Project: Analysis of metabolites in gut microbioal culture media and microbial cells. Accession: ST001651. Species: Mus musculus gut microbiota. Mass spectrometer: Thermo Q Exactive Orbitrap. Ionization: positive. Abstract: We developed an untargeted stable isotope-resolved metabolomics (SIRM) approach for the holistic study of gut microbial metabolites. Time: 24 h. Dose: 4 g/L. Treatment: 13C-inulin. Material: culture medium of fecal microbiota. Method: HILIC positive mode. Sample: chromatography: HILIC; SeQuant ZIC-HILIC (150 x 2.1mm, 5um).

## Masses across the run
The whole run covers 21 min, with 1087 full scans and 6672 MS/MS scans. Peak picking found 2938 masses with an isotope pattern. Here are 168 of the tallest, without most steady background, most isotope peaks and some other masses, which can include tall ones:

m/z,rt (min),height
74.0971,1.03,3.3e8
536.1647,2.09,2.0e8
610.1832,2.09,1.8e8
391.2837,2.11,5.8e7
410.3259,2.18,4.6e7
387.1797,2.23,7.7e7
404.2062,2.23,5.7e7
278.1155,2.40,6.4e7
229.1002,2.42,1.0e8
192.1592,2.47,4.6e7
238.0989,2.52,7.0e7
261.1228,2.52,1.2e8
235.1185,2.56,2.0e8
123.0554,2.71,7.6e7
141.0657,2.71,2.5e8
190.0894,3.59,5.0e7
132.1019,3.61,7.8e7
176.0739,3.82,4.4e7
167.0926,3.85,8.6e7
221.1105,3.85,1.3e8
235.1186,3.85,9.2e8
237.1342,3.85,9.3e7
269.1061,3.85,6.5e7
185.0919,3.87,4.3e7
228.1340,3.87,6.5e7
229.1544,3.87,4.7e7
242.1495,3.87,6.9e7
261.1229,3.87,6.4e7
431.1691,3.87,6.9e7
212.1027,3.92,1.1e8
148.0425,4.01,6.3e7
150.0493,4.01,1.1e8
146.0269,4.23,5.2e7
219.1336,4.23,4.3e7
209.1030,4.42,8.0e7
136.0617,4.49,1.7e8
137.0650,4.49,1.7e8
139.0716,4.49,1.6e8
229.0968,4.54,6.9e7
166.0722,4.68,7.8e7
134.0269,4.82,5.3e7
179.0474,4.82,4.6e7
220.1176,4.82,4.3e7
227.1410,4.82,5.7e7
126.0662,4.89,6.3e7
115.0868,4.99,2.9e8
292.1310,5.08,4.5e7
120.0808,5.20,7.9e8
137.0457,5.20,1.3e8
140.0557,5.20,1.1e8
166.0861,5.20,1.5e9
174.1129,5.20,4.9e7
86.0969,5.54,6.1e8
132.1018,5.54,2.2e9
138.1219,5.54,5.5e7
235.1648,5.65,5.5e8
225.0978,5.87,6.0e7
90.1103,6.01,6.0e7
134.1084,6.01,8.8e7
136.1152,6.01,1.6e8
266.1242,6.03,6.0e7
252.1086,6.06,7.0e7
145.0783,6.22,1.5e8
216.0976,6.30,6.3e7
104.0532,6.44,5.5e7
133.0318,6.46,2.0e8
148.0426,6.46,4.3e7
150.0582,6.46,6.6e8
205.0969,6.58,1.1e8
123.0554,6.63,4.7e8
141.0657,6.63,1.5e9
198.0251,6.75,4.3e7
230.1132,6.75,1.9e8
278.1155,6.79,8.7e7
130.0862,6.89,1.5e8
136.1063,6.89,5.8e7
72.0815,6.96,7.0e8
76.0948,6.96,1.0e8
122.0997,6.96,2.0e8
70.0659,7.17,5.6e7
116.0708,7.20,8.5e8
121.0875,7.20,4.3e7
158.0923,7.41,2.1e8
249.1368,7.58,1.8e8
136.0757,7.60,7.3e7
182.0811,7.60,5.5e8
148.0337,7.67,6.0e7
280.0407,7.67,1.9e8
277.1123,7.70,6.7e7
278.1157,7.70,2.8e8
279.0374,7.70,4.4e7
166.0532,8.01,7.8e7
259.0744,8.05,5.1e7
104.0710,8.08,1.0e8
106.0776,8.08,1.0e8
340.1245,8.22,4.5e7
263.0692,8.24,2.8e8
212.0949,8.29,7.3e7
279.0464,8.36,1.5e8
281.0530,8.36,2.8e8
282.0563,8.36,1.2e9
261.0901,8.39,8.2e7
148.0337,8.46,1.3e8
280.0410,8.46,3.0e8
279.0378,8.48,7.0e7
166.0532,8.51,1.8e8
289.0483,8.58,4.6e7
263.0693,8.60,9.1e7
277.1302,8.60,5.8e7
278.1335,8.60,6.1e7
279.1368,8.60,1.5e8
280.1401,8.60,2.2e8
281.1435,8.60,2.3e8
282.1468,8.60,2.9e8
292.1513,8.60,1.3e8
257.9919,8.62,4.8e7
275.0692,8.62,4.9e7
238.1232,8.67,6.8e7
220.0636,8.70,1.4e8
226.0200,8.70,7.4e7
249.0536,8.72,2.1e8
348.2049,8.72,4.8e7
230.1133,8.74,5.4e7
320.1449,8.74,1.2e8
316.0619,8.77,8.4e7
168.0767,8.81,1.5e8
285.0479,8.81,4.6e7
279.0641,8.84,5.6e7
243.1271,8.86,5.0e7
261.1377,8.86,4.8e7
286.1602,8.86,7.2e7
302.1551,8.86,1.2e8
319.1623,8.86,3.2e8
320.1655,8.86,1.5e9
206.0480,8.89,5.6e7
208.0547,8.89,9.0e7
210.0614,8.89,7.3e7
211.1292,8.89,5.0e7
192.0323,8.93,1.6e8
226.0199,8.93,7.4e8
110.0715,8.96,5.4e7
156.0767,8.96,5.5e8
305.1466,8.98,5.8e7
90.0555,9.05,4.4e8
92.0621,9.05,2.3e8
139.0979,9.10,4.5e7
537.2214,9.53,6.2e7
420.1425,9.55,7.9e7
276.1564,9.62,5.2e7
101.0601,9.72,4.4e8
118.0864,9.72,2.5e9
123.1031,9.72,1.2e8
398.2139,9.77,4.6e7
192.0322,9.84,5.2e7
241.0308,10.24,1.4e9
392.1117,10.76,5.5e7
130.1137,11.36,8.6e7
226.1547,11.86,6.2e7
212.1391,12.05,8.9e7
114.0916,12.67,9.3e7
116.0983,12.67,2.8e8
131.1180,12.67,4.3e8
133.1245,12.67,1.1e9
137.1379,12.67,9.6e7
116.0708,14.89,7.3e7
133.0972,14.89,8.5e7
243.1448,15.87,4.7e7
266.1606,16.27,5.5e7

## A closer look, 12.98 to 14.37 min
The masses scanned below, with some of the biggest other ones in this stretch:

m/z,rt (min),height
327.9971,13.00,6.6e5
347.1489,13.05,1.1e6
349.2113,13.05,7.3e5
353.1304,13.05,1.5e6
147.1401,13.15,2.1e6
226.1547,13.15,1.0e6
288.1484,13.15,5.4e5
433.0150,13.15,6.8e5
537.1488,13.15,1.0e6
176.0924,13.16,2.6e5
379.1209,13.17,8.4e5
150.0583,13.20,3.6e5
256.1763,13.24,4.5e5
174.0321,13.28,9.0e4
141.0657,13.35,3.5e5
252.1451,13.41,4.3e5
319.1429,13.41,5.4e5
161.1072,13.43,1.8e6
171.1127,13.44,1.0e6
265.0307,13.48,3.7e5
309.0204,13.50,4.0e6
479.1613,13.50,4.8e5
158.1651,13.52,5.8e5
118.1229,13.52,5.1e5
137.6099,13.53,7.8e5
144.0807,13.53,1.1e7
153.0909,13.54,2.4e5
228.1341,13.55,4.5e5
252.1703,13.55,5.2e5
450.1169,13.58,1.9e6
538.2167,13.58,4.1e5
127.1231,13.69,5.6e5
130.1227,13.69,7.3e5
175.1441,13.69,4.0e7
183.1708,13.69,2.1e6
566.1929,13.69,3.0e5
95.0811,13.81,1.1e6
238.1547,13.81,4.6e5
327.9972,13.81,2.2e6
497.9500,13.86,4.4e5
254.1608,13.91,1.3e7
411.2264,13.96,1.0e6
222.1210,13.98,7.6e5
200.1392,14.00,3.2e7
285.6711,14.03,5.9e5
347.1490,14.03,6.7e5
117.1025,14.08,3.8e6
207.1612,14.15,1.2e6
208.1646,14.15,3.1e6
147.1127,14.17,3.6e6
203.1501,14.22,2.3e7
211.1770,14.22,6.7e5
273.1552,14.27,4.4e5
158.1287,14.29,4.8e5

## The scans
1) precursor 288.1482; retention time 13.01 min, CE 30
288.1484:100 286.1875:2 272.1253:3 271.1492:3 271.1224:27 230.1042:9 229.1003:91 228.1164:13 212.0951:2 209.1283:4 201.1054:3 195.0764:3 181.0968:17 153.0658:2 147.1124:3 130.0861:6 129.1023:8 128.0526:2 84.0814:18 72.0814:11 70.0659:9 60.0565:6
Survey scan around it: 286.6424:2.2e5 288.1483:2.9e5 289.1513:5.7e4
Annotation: Ion C11H22N5O2S+, likely [M+H]+ of C11H21N5O2S; structure open.
Possible structures for C11H21N5O2S [M+H]+ (probability):
  CSCCC1NC(=O)C(CCCNC(=N)N)NC1=O (in silico) 0.19
  not listed 0.81
Annotated peaks:
  70.0659 C4H8N+
  72.0814 C4H10N+
  84.0814 C5H10N+
  129.1023 C6H13N2O+ (loss of C5H9N3OS)
  130.0861 C6H12NO2+ (loss of C5H10N4S)
  181.0968 C9H13N2O2+ (loss of C2H9N3S)
  228.1164 C10H18N3OS+ (loss of CH4N2O)
  229.1003 C10H17N2O2S+ (loss of CH5N3)
  271.1224 C11H19N4O2S+ (loss of NH3)
  288.1484 C11H22N5O2S+ (precursor)

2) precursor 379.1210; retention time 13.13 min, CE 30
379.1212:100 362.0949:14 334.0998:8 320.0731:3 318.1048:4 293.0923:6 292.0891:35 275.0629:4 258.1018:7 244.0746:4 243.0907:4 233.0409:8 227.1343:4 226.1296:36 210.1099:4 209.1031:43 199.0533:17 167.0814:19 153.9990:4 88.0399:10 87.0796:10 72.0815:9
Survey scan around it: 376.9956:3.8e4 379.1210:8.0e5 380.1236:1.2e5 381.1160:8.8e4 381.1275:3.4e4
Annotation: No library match. No confident formula. Mass differences fit NH3 to 362.0949, CH3NO to 334.0998. Fragments with one fitting formula: 88.0399 C3H6NO2+, 72.0815 C4H10N+.

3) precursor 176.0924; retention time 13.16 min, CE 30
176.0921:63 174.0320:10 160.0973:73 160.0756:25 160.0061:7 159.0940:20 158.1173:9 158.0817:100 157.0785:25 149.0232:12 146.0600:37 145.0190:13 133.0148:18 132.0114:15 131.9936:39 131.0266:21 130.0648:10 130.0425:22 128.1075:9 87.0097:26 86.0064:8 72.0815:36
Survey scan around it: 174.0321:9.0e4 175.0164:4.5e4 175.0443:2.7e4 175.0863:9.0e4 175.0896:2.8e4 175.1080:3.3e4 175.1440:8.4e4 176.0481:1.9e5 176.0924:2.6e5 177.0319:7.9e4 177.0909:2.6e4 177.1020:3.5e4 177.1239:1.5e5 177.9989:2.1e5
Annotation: Ion C7H14NO4+, likely [M+H]+ of C7H13NO4; structure open.

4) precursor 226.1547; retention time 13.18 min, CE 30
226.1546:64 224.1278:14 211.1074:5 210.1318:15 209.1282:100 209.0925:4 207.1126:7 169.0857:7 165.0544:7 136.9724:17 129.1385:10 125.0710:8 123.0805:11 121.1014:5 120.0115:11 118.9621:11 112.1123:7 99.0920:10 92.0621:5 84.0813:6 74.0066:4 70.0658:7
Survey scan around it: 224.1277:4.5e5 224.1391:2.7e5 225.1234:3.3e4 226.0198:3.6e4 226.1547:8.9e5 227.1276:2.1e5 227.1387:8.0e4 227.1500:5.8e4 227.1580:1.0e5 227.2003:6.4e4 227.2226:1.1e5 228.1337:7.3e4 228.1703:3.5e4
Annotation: Ion C11H20N3O2+, likely [M+H]+ of C11H19N3O2; structure open.
Annotated peaks:
  70.0658 C4H8N+ (loss of C7H12N2O2)
  84.0813 C5H10N+ (loss of C6H10N2O2)
  99.0920 C5H11N2+ (loss of C6H9NO2)
  112.1123 C7H14N+ (loss of C4H6N2O2)
  121.1014 C9H13+ (loss of C2H7N3O2)
  123.0805 C8H11O+ (loss of C3H9N3O)
  125.0710 C6H9N2O+ (loss of C5H11NO)
  129.1385 C7H17N2+ (loss of C4H3NO2)
  209.1282 C11H17N2O2+ (loss of NH3)
  226.1546 C11H20N3O2+ (precursor)

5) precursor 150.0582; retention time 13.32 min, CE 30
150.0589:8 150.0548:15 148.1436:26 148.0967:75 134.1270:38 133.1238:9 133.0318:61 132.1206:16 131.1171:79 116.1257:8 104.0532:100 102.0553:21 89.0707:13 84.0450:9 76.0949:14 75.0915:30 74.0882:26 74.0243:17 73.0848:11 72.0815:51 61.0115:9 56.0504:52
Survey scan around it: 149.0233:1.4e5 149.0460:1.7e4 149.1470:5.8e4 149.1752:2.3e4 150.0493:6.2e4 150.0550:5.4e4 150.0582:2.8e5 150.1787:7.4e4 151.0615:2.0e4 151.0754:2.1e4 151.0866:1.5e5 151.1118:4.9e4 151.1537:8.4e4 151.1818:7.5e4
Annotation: Tentatively Methionine, CSCCC(N)C(=O)O (C5H11NO2S, [M+H]+).

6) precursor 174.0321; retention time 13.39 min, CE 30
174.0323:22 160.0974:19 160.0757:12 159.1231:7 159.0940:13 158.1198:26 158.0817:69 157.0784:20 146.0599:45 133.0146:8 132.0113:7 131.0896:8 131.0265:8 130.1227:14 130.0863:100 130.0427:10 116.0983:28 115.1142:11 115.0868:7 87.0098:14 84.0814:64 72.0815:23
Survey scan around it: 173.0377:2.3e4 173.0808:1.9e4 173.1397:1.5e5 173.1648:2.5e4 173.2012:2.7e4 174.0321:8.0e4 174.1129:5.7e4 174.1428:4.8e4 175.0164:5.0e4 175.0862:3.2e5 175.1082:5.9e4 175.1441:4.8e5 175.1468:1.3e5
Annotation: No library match. No confident formula. The spectrum may be mixed.

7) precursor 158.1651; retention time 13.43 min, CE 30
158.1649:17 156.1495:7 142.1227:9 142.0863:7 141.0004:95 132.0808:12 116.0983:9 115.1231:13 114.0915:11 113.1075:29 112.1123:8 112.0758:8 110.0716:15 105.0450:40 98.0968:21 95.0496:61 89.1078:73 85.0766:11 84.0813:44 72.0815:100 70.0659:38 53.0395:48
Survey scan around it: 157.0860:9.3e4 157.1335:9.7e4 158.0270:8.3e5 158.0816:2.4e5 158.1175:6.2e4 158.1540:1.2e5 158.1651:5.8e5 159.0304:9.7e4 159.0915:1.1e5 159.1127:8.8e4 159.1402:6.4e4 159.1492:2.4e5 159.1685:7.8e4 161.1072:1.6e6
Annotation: Composition C8H20N3+; not identified further.
Annotated peaks:
  53.0395 C4H5+
  70.0659 C4H8N+ (loss of C4H12N2)
  72.0815 C4H10N+ (loss of C4H10N2)
  84.0813 C5H10N+ (loss of C3H10N2)
  85.0766 C4H9N2+ (loss of C4H11N)
  89.1078 C4H13N2+ (loss of C4H7N)
  98.0968 C6H12N+ (loss of C2H8N2)
  112.1123 C7H14N+ (loss of CH6N2)
  113.1075 C6H13N2+ (loss of C2H7N)
  115.1231 C6H15N2+ (loss of C2H5N)
  158.1649 C8H20N3+ (precursor)

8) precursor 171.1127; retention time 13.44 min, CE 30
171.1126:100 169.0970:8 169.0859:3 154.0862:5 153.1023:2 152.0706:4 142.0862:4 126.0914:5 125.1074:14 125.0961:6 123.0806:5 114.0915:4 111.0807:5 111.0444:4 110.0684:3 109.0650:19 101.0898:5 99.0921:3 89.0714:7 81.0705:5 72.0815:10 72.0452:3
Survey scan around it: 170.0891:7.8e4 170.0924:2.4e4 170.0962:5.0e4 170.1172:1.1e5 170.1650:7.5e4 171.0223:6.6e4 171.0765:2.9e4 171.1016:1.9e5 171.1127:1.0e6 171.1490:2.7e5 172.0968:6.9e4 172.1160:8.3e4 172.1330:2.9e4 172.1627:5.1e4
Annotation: Ion C8H15N2O2+, likely [M+H]+ of C8H14N2O2; structure open.
Possible structures for C8H14N2O2 [M+H]+ (probability):
  2-methyl-5-propan-2-yl-2,5-dihydropyrazine-3,6-diol, CC1N=C(O)C(C(C)C)N=C1O 0.16
  1,5-diazecane-2,6-dione, O=C1CCCCNC(=O)CCN1 0.03
  not listed 0.81
Annotated peaks:
  72.0452 C3H6NO+ (loss of C5H9NO)
  72.0815 C4H10N+ (loss of C4H5NO2)
  81.0705 C6H9+ (loss of C2H6N2O2)
  89.0714 C3H9N2O+ (loss of C5H6O)
  99.0921 C5H11N2+ (loss of C3H4O2)
  109.0650 C7H9O+ (loss of CH6N2O)
  111.0444 C6H7O2+ (loss of C2H8N2)
  111.0807 C7H11O+ (loss of CH4N2O)
  114.0915 C6H12NO+ (loss of C2H3NO)
  125.1074 C7H13N2+ (loss of CH2O2)
  126.0914 C7H12NO+ (loss of CH3NO)
  142.0862 C7H12NO2+ (loss of CH3N)
  153.1023 C8H13N2O+ (loss of H2O)
  154.0862 C8H12NO2+ (loss of NH3)
  171.1126 C8H15N2O2+ (precursor)

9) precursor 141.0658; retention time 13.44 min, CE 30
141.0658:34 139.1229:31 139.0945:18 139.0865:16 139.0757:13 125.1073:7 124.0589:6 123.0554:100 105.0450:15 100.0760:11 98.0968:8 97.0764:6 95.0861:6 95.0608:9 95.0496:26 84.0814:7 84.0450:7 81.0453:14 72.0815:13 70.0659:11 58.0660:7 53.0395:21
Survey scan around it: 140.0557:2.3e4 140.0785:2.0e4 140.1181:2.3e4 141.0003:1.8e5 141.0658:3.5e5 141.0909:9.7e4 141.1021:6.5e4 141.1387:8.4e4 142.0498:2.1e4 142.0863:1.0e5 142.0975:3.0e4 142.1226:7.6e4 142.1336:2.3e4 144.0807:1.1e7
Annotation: Ion C6H9N2O2+, likely [M+H]+ of C6H8N2O2; structure open.
Possible structures for C6H8N2O2 [M+H]+ (probability):
  imidazole propionate, O=C(O)CCc1c[nH]cn1 0.19
  not listed 0.81
Annotated peaks:
  53.0395 C4H5+ (loss of C2H4N2O2)
  58.0660 C3H8N+ (loss of C3HNO2)
  70.0659 C4H8N+ (loss of C2HNO2)
  81.0453 C4H5N2+ (loss of C2H4O2)
  84.0450 C4H6NO+ (loss of C2H3NO)
  95.0608 C5H7N2+ (loss of CH2O2)
  97.0764 C5H9N2+ (loss of CO2)
  105.0450 C6H5N2+ (loss of 2 H2O)
  123.0554 C6H7N2O+ (loss of H2O)
  141.0658 C6H9N2O2+ (precursor)

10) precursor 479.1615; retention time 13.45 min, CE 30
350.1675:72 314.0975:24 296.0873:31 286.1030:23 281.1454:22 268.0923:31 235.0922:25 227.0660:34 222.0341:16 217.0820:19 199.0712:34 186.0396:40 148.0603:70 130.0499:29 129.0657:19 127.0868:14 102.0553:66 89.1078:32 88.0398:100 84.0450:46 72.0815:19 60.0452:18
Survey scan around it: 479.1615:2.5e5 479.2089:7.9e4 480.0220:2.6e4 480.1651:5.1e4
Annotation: Ion C17H27N4O12+, likely [M+H]+ of C17H26N4O12; structure open. Class: Polypeptides.
Possible structures for C17H26N4O12 [M+H]+ (probability):
  NC(CCC(=O)O)C(=O)NC(CC(=O)O)C(=O)NC(CO)C(=O)NC(CCC(=O)O)C(=O)O (in silico) 0.10
  not listed 0.90
Annotated peaks:
  60.0452 C2H6NO+
  72.0815 C4H10N+
  84.0450 C4H6NO+
  88.0398 C3H6NO2+
  89.1078 C4H13N2+
  102.0553 C4H8NO2+
  127.0868 C6H11N2O+
  129.0657 C5H9N2O2+
  130.0499 C5H8NO3+
  148.0603 C5H10NO4+
  186.0396 C7H8NO5+
  199.0712 C8H11N2O4+
  217.0820 C8H13N2O5+
  227.0660 C9H11N2O5+
  235.0922 C8H15N2O6+
  268.0923 C11H14N3O5+
  281.1454 C9H21N4O6+ (loss of C8H6O6)
  286.1030 C11H16N3O6+ (loss of C6H11NO6)
  296.0873 C12H14N3O6+ (loss of C5H13NO6)
  314.0975 C12H16N3O7+ (loss of C5H11NO5)

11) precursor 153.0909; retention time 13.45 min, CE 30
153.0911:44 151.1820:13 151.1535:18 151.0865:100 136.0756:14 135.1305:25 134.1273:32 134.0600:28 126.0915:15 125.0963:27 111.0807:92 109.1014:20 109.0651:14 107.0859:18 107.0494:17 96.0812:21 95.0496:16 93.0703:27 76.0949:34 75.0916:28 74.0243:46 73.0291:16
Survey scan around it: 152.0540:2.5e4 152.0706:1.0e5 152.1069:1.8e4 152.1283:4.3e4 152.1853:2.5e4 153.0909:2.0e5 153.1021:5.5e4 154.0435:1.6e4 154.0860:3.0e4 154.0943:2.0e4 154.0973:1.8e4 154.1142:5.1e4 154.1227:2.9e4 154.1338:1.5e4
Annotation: Composition C9H13O2+; not identified further.

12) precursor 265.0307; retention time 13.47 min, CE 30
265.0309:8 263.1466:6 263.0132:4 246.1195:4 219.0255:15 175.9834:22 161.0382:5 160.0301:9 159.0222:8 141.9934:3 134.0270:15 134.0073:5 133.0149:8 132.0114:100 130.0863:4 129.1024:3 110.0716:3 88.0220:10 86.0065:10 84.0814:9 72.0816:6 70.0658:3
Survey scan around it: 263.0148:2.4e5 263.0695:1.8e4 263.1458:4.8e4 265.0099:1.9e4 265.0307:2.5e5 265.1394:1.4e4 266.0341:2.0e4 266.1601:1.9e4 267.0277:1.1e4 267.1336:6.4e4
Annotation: Composition C8H13N2O4S2+; not identified further. Class: Carboxylic acids and derivatives.
Annotated peaks:
  72.0816 C4H10N+ (loss of C4H3NO4S2)
  84.0814 C5H10N+ (loss of C3H3NO4S2)
  86.0065 C3H4NS+ (loss of C5H9NO4S)
  88.0220 C3H6NS+ (loss of C5H7NO4S)
  132.0114 C4H6NO2S+ (loss of C4H7NO2S)
  134.0270 C4H8NO2S+ (loss of C4H5NO2S)
  159.0222 C5H7N2O2S+ (loss of C3H6O2S)
  161.0382 C5H9N2O2S+ (loss of C3H4O2S)
  175.9834 C5H6NO2S2+ (loss of C3H7NO2)
  219.0255 C7H11N2O2S2+ (loss of CH2O2)
  265.0309 C8H13N2O4S2+ (precursor)

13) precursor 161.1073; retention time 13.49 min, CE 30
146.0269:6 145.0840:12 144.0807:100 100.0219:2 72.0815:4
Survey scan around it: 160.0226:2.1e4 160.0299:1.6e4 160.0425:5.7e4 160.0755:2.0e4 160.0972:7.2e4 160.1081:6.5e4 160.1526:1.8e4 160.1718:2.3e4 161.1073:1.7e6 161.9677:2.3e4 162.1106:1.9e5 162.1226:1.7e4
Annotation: Ion C10H13N2+, likely [M+H]+ of C10H12N2; structure open. Class: Indoles and derivatives.
Possible structures for C10H12N2 [M+H]+ (probability):
  Tryptamine, NCCc1c[nH]c2ccccc12 0.45
  not listed 0.55
Annotated peaks:
  72.0815 C4H10N+ (loss of C6H3N)
  144.0807 C10H10N+ (loss of NH3)

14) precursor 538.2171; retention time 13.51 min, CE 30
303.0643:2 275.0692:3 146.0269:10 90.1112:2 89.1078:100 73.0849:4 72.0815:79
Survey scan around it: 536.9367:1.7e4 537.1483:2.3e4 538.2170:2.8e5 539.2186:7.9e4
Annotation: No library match. No confident formula. Fragments with one fitting formula: 89.1078 C4H13N2+, 72.0815 C4H10N+.

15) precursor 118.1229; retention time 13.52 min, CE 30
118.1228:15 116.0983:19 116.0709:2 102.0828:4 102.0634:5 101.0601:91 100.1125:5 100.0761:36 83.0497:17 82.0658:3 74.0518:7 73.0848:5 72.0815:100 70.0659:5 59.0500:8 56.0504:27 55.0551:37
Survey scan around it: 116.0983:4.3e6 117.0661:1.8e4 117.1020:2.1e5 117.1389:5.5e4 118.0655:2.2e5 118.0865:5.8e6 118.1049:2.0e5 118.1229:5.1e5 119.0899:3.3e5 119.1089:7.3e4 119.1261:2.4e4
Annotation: Ion C6H16NO+, likely [M+H]+ of C6H15NO; structure open. Class: Organonitrogen compounds.
Possible structures for C6H15NO [M+H]+ (probability):
  N,N-Diethylethanolamine, CCN(CC)CCO 0.30
  not listed 0.70
Annotated peaks:
  55.0551 C4H7+
  56.0504 C3H6N+
  59.0500 C3H7O+ (loss of C3H9N)
  70.0659 C4H8N+
  72.0815 C4H10N+ (loss of C2H6O)
  100.1125 C6H14N+ (loss of H2O)
  118.1228 C6H16NO+ (precursor)

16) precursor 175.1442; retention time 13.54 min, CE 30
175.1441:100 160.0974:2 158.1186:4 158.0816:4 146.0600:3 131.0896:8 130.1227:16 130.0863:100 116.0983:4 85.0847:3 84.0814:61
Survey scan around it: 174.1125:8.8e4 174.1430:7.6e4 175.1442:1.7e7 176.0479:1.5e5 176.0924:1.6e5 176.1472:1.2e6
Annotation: Ion C8H19N2O2+, likely [M+H]+ of C8H18N2O2; structure open.
Annotated peaks:
  84.0814 C5H10N+ (loss of C3H9NO2)
  130.0863 C6H12NO2+ (loss of C2H7N)
  130.1227 C7H16NO+ (loss of CH3NO)
  158.1186 C8H16NO2+ (loss of NH3)
  175.1441 C8H19N2O2+ (precursor)

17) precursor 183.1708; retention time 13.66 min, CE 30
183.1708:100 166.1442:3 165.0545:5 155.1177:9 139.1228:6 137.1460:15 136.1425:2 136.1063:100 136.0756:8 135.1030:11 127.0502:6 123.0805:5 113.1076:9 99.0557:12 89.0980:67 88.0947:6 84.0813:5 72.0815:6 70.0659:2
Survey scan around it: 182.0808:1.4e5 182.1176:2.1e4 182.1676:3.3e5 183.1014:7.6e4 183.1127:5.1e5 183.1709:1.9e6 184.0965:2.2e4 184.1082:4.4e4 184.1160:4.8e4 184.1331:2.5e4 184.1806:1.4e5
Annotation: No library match. No confident formula. Fragments with one fitting formula: 139.1228 C8H15N2+.

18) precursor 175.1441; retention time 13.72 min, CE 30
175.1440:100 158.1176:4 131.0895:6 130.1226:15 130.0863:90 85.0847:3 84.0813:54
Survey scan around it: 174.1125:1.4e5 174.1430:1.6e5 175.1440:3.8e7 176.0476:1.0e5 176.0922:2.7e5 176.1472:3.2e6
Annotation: Ion C8H19N2O2+, likely [M+H]+ of C8H18N2O2; structure open. Class: Carboxylic acids and derivatives.
Possible structures for C8H18N2O2 [M+H]+ (probability):
  N6,N6-Dimethyllysine, CN(C)CCCCC(N)C(=O)O 0.38
  2-amino-6-(ethylamino)hexanoic acid, CCNCCCCC(N)C(=O)O 0.05
  not listed 0.57
Annotated peaks:
  84.0813 C5H10N+ (loss of C3H9NO2)
  130.0863 C6H12NO2+ (loss of C2H7N)
  130.1226 C7H16NO+ (loss of CH3NO)
  158.1176 C8H16NO2+ (loss of NH3)
  175.1440 C8H19N2O2+ (precursor)

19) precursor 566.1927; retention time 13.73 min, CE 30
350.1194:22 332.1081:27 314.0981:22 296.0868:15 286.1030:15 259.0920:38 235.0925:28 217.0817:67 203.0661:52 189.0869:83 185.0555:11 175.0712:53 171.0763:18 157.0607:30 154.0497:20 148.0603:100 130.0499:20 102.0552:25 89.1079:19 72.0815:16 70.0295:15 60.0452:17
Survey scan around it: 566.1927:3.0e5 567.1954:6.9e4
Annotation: Ion C20H32N5O14+, likely [M+H]+ of C20H31N5O14; structure open. Class: Polypeptides.
Possible structures for C20H31N5O14 [M+H]+ (probability):
  NC(CO)C(=O)NC(CCC(=O)O)C(=O)NC(CC(=O)O)C(=O)NC(CO)C(=O)NC(CCC(=O)O)C(=O)O (in silico) 0.10
  CC(O)C(NC(=O)C(N)CC(=O)O)C(=O)NC(CC(=O)O)C(=O)NC(CO)C(=O)NC(CCC(=O)O)C(=O)O (in silico) 0.05
  not listed 0.85
Annotated peaks:
  60.0452 C2H6NO+
  70.0295 C3H4NO+
  72.0815 C4H10N+
  89.1079 C4H13N2+
  102.0552 C4H8NO2+
  130.0499 C5H8NO3+
  148.0603 C5H10NO4+
  154.0497 C7H8NO3+
  157.0607 C6H9N2O3+
  171.0763 C7H11N2O3+
  175.0712 C6H11N2O4+
  185.0555 C7H9N2O4+
  189.0869 C7H13N2O4+
  203.0661 C7H11N2O5+
  217.0817 C8H13N2O5+
  235.0925 C8H15N2O6+
  259.0920 C10H15N2O6+
  286.1030 C11H16N3O6+
  296.0868 C12H14N3O6+
  314.0981 C12H16N3O7+
  332.1081 C12H18N3O8+
  350.1194 C12H20N3O9+

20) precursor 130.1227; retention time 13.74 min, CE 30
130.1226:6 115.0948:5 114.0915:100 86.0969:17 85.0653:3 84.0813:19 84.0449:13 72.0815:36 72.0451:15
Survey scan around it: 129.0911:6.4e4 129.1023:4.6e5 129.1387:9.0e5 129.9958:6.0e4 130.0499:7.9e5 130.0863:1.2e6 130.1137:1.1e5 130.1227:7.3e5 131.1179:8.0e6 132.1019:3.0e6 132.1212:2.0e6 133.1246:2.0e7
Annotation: This mass peaks at the same time as that of scan 16, which has this ion among its fragments, so it may be a piece broken off in the ion source. Going by this scan only: Ion C7H16NO+, likely [M+H]+ of C7H15NO; structure open.
Possible structures for C7H15NO [M+H]+ (probability):
  4-(ethylamino)pentan-2-one, CCNC(C)CC(C)=O 0.14
  not listed 0.86
Annotated peaks:
  72.0451 C3H6NO+ (loss of C4H10)
  72.0815 C4H10N+ (loss of C3H6O)
  84.0813 C5H10N+ (loss of C2H6O)
  86.0969 C5H12N+ (loss of C2H4O)
  114.0915 C6H12NO+ (loss of CH4)
  130.1226 C7H16NO+ (precursor)

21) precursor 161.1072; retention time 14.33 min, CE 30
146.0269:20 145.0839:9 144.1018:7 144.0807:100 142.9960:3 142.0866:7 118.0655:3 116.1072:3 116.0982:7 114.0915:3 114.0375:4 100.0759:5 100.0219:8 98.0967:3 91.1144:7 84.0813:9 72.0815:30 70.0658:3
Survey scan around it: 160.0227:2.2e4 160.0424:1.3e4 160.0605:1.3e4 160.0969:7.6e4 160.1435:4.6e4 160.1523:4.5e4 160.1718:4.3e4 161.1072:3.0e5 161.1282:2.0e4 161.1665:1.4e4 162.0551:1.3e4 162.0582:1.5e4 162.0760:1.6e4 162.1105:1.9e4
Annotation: Ion C10H13N2+, likely [M+H]+ of C10H12N2; structure open. Class: Indoles and derivatives.
Possible structures for C10H12N2 [M+H]+ (probability):
  Tryptamine, NCCc1c[nH]c2ccccc12 0.44
  not listed 0.56
Annotated peaks:
  72.0815 C4H10N+ (loss of C6H3N)
  84.0813 C5H10N+ (loss of C5H3N)
  144.0807 C10H10N+ (loss of NH3)

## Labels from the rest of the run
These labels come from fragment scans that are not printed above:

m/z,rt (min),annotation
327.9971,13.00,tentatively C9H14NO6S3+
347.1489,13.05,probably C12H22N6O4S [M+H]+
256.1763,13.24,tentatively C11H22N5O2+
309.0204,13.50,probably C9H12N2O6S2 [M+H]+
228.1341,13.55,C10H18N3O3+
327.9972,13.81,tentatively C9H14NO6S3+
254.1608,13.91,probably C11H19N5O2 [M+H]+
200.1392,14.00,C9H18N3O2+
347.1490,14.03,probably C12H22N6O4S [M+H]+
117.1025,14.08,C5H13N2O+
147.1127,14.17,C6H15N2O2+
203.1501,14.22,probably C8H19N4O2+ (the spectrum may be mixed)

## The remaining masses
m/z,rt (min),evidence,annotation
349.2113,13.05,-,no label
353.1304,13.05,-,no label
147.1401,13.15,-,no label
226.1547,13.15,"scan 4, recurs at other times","probably C11H19N3O2 [M+H]+ (perhaps background, or a peak's tail)"
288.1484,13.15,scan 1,probably C11H21N5O2S [M+H]+
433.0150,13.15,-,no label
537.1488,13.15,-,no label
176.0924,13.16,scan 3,probably C7H13NO4 [M+H]+
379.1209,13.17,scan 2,no label
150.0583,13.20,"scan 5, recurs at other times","tentatively Methionine, C5H11NO2S [M+H]+ (perhaps background, or a peak's tail)"
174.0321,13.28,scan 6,no label
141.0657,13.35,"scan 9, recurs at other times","probably C6H8N2O2 [M+H]+ (perhaps background, or a peak's tail)"
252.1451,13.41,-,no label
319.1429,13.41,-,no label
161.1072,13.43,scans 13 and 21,probably C10H12N2 [M+H]+
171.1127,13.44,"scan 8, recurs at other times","probably C8H14N2O2 [M+H]+ (perhaps background, or a peak's tail)"
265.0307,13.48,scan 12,C8H13N2O4S2+
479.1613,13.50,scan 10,probably C17H26N4O12 [M+H]+
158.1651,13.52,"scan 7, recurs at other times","C8H20N3+ (perhaps background, or a peak's tail)"
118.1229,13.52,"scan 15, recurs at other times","probably C6H15NO [M+H]+ (perhaps background, or a peak's tail)"
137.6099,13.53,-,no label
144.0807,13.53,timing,probably [M+H-NH3]+ of the molecule that gives 161.1072 (C10H12N2)
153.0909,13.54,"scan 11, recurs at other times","probably C9H13O2+ (perhaps background, or a peak's tail)"
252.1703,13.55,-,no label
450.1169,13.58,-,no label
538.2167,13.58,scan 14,no label
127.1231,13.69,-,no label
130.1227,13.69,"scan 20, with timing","C7H16NO+, probably an in-source fragment of the molecule that gives 175.1441 (C8H18N2O2)"
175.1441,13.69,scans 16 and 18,probably C8H18N2O2 [M+H]+
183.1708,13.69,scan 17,no label
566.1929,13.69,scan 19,probably C20H31N5O14 [M+H]+
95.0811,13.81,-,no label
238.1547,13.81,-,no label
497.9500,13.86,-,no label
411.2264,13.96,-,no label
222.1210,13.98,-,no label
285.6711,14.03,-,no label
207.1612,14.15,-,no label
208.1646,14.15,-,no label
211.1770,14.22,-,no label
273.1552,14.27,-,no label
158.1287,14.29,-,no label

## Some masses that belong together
- At 13.43 min, 2 masses probably come from one molecule, C10H12N2: 161.1072 [M+H]+ and 144.0807 [M+H-NH3]+.
- At 13.69 min, 2 masses probably come from one molecule, C8H18N2O2: 175.1441 [M+H]+ and 130.1227 fragment.